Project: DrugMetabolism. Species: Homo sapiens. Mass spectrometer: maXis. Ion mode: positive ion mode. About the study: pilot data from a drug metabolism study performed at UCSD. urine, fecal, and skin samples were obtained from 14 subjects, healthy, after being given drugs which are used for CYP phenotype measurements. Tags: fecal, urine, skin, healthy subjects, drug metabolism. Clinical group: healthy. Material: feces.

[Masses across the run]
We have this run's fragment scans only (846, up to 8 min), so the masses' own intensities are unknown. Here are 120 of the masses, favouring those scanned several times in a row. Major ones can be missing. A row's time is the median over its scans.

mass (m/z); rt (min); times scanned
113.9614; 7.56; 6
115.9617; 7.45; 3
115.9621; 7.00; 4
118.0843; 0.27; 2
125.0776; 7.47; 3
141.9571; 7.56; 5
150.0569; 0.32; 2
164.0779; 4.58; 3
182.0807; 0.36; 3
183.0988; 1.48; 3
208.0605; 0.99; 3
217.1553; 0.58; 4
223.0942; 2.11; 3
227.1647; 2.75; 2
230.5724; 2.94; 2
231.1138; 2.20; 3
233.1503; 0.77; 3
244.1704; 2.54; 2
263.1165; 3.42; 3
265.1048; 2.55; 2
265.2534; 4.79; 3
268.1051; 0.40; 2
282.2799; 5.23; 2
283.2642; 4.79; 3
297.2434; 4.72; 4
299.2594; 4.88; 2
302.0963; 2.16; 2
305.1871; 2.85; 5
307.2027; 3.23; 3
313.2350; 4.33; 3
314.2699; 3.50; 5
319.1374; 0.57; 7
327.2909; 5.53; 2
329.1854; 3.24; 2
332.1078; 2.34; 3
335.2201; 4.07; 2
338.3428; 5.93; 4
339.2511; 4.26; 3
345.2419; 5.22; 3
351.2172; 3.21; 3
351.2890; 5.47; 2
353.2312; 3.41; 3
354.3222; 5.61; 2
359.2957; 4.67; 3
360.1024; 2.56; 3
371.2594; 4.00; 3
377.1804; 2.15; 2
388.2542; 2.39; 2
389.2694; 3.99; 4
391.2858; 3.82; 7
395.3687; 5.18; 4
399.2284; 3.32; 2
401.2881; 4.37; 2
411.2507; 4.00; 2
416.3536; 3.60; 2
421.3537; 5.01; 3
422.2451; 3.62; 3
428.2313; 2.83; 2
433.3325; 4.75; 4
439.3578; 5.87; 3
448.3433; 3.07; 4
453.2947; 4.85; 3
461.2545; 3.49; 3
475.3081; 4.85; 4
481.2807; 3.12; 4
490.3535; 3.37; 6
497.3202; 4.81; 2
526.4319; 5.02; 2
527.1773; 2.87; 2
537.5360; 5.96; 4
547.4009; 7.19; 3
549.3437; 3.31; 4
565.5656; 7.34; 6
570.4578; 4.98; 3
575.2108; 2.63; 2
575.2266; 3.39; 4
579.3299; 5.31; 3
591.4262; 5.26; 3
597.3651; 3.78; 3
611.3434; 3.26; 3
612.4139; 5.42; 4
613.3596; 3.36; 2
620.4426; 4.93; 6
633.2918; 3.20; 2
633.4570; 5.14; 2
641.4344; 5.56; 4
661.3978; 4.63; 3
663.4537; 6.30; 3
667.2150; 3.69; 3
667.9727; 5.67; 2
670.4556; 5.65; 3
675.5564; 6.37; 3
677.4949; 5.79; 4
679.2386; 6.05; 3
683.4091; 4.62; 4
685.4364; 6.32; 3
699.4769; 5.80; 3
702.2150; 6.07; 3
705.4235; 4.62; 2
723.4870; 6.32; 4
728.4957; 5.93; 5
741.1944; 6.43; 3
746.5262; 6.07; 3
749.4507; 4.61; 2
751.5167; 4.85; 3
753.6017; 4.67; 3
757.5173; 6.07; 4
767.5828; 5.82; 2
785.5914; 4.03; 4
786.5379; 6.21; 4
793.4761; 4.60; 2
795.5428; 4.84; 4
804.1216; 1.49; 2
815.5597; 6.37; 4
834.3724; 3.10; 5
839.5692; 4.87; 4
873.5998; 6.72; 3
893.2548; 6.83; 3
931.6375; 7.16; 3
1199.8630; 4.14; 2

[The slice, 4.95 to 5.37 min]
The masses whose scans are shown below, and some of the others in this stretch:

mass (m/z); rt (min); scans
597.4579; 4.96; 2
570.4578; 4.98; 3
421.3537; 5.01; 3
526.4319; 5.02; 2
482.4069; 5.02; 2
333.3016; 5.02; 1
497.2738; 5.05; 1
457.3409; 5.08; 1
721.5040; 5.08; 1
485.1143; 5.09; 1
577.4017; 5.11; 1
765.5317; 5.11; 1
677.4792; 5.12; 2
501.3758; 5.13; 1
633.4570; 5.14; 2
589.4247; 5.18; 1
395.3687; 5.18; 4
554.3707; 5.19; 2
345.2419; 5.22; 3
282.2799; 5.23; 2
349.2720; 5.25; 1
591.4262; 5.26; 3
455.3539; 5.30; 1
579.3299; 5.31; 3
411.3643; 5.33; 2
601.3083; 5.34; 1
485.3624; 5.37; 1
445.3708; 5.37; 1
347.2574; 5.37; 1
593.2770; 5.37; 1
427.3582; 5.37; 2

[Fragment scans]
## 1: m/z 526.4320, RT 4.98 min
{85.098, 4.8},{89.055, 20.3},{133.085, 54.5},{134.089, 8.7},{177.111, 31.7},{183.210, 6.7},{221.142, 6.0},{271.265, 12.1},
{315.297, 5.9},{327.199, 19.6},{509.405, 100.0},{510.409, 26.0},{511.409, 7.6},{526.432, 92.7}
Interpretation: Assigned product ions: 509.405 C27H57O8+, 327.199 C14H31O8+, 271.265 C17H35O2+, 183.210 C13H27+. Likely formula C27H56O8 ([M+NH4]+, ion C27H60NO8+).
Structure candidates for C27H56O8 [M+NH4]+, most likely first: CCCCCCCCCCCCCOCCOCCOCCOCCOCCOCCOCCO 0.23 | CC(C)CCCCCCCCCCOCCOCCOCCOCCOCCOCCOCCO 0.16 | something else 0.61

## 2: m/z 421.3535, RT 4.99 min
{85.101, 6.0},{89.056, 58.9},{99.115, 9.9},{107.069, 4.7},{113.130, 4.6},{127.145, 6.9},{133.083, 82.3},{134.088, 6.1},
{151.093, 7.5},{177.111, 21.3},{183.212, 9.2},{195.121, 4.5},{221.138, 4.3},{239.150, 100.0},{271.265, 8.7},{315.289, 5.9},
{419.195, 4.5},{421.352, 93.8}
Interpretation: Composition C23H49O6+; not identified further. This scan alone may not settle the call.

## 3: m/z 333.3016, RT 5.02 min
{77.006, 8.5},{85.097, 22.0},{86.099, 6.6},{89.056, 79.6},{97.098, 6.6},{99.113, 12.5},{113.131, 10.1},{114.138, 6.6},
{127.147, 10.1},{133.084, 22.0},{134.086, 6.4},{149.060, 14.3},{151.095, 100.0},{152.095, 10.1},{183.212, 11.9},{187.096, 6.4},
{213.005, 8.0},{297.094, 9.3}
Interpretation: Best ion formula, uncertain: C19H41O4+. This scan alone may not settle the call.

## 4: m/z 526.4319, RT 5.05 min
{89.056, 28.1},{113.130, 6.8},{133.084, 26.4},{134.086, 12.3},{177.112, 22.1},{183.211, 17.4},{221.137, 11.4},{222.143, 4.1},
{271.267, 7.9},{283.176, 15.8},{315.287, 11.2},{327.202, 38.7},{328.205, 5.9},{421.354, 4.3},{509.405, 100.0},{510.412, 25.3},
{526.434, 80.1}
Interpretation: Likely formula C27H56O8 ([M+NH4]+, ion C27H60NO8+).
Structure candidates for C27H56O8 [M+NH4]+, most likely first: CCCCCCCCCCCCCOCCOCCOCCOCCOCCOCCOCCO 0.23 | CC(C)CCCCCCCCCCOCCOCCOCCOCCOCCOCCOCCO 0.16 | something else 0.61

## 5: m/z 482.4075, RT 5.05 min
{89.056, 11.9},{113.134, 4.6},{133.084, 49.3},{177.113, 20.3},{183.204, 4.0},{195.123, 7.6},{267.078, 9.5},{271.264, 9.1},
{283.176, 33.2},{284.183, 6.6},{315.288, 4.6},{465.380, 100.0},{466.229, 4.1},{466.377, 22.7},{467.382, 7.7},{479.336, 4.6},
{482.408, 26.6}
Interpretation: Fragments: 466.377 C24H52NO7+, 465.380 C25H53O7+, 283.176 C12H27O7+, 195.123 C8H19O5+. Composition C25H56NO7+; not identified further. Likely class: Organooxygen compounds.

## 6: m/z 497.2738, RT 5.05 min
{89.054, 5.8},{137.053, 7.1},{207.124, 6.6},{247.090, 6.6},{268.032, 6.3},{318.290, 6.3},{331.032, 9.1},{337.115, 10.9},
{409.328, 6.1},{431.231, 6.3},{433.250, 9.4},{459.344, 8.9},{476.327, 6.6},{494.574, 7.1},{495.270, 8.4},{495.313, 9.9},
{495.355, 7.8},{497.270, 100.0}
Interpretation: Composition C24H42NaO9+; not identified further. Another ion of the same compound would help confirm this.

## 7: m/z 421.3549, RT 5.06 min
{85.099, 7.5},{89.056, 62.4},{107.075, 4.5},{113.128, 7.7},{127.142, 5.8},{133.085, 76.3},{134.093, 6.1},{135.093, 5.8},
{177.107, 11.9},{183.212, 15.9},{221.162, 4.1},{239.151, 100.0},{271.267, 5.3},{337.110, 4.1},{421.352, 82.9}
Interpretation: Best ion formula, uncertain: C23H49O6+. This scan alone may not settle the call.

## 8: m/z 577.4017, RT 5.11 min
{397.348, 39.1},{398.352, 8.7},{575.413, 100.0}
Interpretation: Best ion formula, uncertain: C34H54N2NaO4+. Another ion of the same compound would help confirm this. Some main peaks are unassigned, so the spectrum may be mixed.

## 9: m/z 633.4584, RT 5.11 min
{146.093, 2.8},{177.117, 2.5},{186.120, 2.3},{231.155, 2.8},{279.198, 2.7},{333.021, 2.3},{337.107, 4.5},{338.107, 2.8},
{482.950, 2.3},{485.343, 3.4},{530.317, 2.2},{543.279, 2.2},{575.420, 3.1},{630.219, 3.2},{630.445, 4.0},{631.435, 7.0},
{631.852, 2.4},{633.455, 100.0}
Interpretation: Best ion formula, uncertain: C32H66NaO10+. Another ion of the same compound would help confirm this.

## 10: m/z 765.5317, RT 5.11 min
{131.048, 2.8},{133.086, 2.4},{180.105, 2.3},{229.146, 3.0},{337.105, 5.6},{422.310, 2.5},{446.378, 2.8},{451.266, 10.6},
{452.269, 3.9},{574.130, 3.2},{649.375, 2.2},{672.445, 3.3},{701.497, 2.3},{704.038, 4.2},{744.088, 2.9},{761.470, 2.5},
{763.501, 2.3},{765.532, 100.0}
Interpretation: Best ion formula, uncertain: C42H79NaO8P+. Another ion of the same compound would help confirm this.

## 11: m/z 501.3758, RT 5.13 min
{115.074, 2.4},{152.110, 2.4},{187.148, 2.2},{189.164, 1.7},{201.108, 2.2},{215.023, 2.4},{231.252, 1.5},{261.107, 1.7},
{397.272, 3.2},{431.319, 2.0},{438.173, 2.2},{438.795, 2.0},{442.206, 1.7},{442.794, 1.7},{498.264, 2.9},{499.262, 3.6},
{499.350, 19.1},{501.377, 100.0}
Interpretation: Best ion formula, uncertain: C26H54NaO7+. Another ion of the same compound would help confirm this.

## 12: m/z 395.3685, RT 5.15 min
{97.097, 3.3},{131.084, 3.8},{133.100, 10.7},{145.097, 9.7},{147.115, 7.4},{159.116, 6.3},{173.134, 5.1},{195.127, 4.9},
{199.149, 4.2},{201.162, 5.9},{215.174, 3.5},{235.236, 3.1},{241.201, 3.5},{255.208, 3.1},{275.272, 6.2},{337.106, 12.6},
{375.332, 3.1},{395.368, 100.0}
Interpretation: Fragment formulas: 147.115 C11H15+, 133.100 C10H13+. Best ion formula, uncertain: C29H47+.

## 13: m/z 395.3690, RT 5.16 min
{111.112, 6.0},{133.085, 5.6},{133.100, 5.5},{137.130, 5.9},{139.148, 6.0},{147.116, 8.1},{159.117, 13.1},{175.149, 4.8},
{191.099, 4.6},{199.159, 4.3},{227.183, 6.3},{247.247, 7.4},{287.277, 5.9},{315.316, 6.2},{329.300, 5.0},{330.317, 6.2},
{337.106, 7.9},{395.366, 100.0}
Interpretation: Best ion formula, uncertain: C29H47+. This scan alone may not settle the call.

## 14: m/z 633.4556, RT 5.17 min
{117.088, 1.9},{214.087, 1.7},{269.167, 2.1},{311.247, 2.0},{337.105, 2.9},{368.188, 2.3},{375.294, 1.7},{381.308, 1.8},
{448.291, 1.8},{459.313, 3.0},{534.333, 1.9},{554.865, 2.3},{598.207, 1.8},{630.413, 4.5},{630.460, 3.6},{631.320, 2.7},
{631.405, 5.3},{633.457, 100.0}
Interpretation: Best ion formula, uncertain: C32H66NaO10+. Another ion of the same compound would help confirm this.

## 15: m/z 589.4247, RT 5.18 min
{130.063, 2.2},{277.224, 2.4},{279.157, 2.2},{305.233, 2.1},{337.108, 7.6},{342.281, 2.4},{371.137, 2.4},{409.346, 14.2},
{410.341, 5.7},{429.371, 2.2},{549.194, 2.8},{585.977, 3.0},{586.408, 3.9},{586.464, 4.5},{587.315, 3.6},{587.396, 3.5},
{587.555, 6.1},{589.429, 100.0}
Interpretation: Best ion formula, uncertain: C30H62NaO9+. Another ion of the same compound would help confirm this.

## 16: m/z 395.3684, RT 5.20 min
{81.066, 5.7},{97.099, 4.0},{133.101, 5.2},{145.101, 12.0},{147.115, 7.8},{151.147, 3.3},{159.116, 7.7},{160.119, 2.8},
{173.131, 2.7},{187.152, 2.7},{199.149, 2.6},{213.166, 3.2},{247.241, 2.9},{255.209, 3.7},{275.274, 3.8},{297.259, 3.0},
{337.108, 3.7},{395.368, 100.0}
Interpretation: Best ion formula, uncertain: C29H47+.
Structure candidates, most likely first: Ikshusterol, CCC(CCC(C)C1CCC2C3C(O)C=C4CC(O)CCC4(C)C3CCC12C)C(C)C as [M+H-2H2O]+ 0.19 | Stigmast-4-ene-3,6-diol, CCC(CCC(C)C1CCC2C3CC(O)C4=CC(O)CCC4(C)C3CCC12C)C(C)C as [M+H-2H2O]+ 0.04 | CCC(CCC(C)C1CCC2C3C=CC4=CC=CCC4(C)C3CCC12C)C(C)C as [M+H]+ 0.04 | something else 0.73

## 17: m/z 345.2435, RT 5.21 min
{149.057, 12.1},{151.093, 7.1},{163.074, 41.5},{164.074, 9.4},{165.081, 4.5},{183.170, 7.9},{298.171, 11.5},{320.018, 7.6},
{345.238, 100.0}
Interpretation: Best ion formula, uncertain: C20H34NaO3+. Another ion of the same compound would help confirm this.

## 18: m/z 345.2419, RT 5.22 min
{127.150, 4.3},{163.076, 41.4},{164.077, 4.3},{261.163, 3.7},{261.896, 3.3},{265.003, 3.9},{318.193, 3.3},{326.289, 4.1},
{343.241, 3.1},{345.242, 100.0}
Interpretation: Likely formula C20H34O3 ([M+Na]+, ion C20H34NaO3+). Another ion of the same compound would help confirm this.

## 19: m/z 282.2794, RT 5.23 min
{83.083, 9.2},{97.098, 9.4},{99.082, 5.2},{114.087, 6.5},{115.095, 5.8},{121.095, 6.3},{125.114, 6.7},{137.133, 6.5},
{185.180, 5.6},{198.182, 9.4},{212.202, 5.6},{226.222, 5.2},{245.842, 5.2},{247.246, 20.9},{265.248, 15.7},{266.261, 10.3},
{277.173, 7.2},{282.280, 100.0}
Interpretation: Best ion formula, uncertain: C18H36NO+.

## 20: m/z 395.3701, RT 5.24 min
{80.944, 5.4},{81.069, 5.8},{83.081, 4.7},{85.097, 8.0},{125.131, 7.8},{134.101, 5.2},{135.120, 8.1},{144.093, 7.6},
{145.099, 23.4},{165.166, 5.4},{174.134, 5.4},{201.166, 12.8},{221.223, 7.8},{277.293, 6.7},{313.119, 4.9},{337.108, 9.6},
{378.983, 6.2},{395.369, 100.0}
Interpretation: Best ion formula, uncertain: C29H47+. This scan alone may not settle the call.

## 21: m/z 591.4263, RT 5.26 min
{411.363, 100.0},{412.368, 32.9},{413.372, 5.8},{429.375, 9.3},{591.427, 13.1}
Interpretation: Likely formula C35H58O7 ([M+H]+, ion C35H59O7+).
Structure candidates for C35H58O7 [M+H]+, most likely first: CCC(CCC(C)C1CCC2C3C(=O)C=C4CC(OC5OC(CO)C(O)C(O)C5O)CCC4(C)C3CCC12C)C(C)C 0.47 | something else 0.53

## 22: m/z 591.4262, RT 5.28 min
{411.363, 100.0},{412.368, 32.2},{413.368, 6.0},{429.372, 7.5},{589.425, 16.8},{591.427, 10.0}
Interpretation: Likely formula C35H58O7 ([M+H]+, ion C35H59O7+).
Structure candidates for C35H58O7 [M+H]+, most likely first: CCC(CCC(C)C1CCC2C3C(=O)C=C4CC(OC5OC(CO)C(O)C(O)C5O)CCC4(C)C3CCC12C)C(C)C 0.47 | something else 0.53

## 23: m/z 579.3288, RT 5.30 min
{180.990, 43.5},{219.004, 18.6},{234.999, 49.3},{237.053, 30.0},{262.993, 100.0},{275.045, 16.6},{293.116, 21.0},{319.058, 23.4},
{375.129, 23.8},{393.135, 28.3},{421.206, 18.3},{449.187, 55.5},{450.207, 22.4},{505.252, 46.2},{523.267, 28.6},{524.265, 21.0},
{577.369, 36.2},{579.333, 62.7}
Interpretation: Likely formula C28H51O10P ([M+H]+, ion C28H52O10P+). Another ion of the same compound would help confirm this.

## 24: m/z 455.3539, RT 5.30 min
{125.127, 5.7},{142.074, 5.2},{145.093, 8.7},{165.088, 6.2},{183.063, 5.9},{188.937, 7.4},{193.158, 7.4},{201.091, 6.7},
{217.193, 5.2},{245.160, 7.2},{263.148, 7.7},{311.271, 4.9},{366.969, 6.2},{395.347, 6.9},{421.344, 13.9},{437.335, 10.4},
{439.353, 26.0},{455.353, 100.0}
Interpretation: Best ion formula, uncertain: C30H47O3+.

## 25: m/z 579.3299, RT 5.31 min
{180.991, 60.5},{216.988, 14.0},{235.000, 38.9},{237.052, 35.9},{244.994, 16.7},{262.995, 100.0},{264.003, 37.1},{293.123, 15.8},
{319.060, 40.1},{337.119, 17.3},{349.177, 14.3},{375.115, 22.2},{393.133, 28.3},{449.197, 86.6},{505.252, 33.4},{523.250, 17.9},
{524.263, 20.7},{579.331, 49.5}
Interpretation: Composition C28H52O10P+; not identified further. Another ion of the same compound would help confirm this.

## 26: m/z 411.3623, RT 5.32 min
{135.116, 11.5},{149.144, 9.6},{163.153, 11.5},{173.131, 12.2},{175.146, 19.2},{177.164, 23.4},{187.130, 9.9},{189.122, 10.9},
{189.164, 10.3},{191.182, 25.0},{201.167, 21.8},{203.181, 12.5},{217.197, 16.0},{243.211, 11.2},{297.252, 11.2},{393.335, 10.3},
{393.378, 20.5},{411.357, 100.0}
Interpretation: Best ion formula, uncertain: C29H47O+. This scan alone may not settle the call.

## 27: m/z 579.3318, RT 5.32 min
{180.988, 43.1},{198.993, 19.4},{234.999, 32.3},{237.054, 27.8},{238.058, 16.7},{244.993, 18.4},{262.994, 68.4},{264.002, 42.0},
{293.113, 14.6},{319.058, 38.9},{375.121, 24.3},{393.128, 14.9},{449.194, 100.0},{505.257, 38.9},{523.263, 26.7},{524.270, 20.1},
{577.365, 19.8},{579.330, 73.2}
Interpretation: Best ion formula, uncertain: C28H52O10P+. Another ion of the same compound would help confirm this.

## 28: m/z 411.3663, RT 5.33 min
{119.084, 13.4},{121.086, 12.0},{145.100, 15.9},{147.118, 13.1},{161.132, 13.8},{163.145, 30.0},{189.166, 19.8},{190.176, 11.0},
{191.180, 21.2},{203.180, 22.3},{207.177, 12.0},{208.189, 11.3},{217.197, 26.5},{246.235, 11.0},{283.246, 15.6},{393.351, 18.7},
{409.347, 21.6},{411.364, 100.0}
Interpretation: Best ion formula, uncertain: C29H47O+. This scan alone may not settle the call.

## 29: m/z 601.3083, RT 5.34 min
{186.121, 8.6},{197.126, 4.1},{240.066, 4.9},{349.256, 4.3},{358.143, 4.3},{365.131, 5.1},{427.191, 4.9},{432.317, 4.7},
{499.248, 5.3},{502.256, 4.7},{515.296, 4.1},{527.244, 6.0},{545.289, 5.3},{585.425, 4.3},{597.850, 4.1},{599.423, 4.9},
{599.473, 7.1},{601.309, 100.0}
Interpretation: Elutes with scan 23, and the two masses fit one molecule, C28H51O10P, as [M+H]+ there and [M+Na]+ here. The ion is then C28H51NaO10P+.

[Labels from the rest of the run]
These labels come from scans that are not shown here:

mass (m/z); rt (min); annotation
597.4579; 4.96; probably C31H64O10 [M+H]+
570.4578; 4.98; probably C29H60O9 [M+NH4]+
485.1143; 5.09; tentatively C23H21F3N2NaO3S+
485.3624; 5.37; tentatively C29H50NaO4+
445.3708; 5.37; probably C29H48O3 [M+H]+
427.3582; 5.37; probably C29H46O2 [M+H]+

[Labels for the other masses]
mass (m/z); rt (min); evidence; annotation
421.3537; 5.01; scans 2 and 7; probably C23H49O6+
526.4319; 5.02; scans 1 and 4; probably C27H56O8 [M+NH4]+
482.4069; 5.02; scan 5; C25H56NO7+
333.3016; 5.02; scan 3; tentatively C19H41O4+
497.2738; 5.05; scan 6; probably C24H42NaO9+
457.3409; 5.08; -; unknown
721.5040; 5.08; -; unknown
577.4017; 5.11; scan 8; tentatively C34H54N2NaO4+ (the spectrum may be mixed)
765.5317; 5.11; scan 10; tentatively C42H79NaO8P+
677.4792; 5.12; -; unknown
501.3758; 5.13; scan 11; tentatively C26H54NaO7+
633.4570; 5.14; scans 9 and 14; tentatively C32H66NaO10+
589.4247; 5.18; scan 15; tentatively C30H62NaO9+
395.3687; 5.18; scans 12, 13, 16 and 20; tentatively C29H47+
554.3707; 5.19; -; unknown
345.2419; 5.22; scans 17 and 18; probably C20H34O3 [M+Na]+
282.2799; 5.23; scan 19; tentatively C18H36NO+
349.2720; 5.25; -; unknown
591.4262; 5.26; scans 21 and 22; probably C35H58O7 [M+H]+
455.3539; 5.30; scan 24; tentatively C30H47O3+
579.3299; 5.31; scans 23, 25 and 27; probably C28H51O10P [M+H]+
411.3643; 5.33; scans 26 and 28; tentatively C29H47O+
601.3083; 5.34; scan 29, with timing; probably [M+Na]+ of the molecule that gives 579.3299 (C28H51O10P)
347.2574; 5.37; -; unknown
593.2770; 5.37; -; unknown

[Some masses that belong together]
- At 5.31 min, 2 masses probably come from one molecule, C28H51O10P: 579.3299 [M+H]+ and 601.3083 [M+Na]+.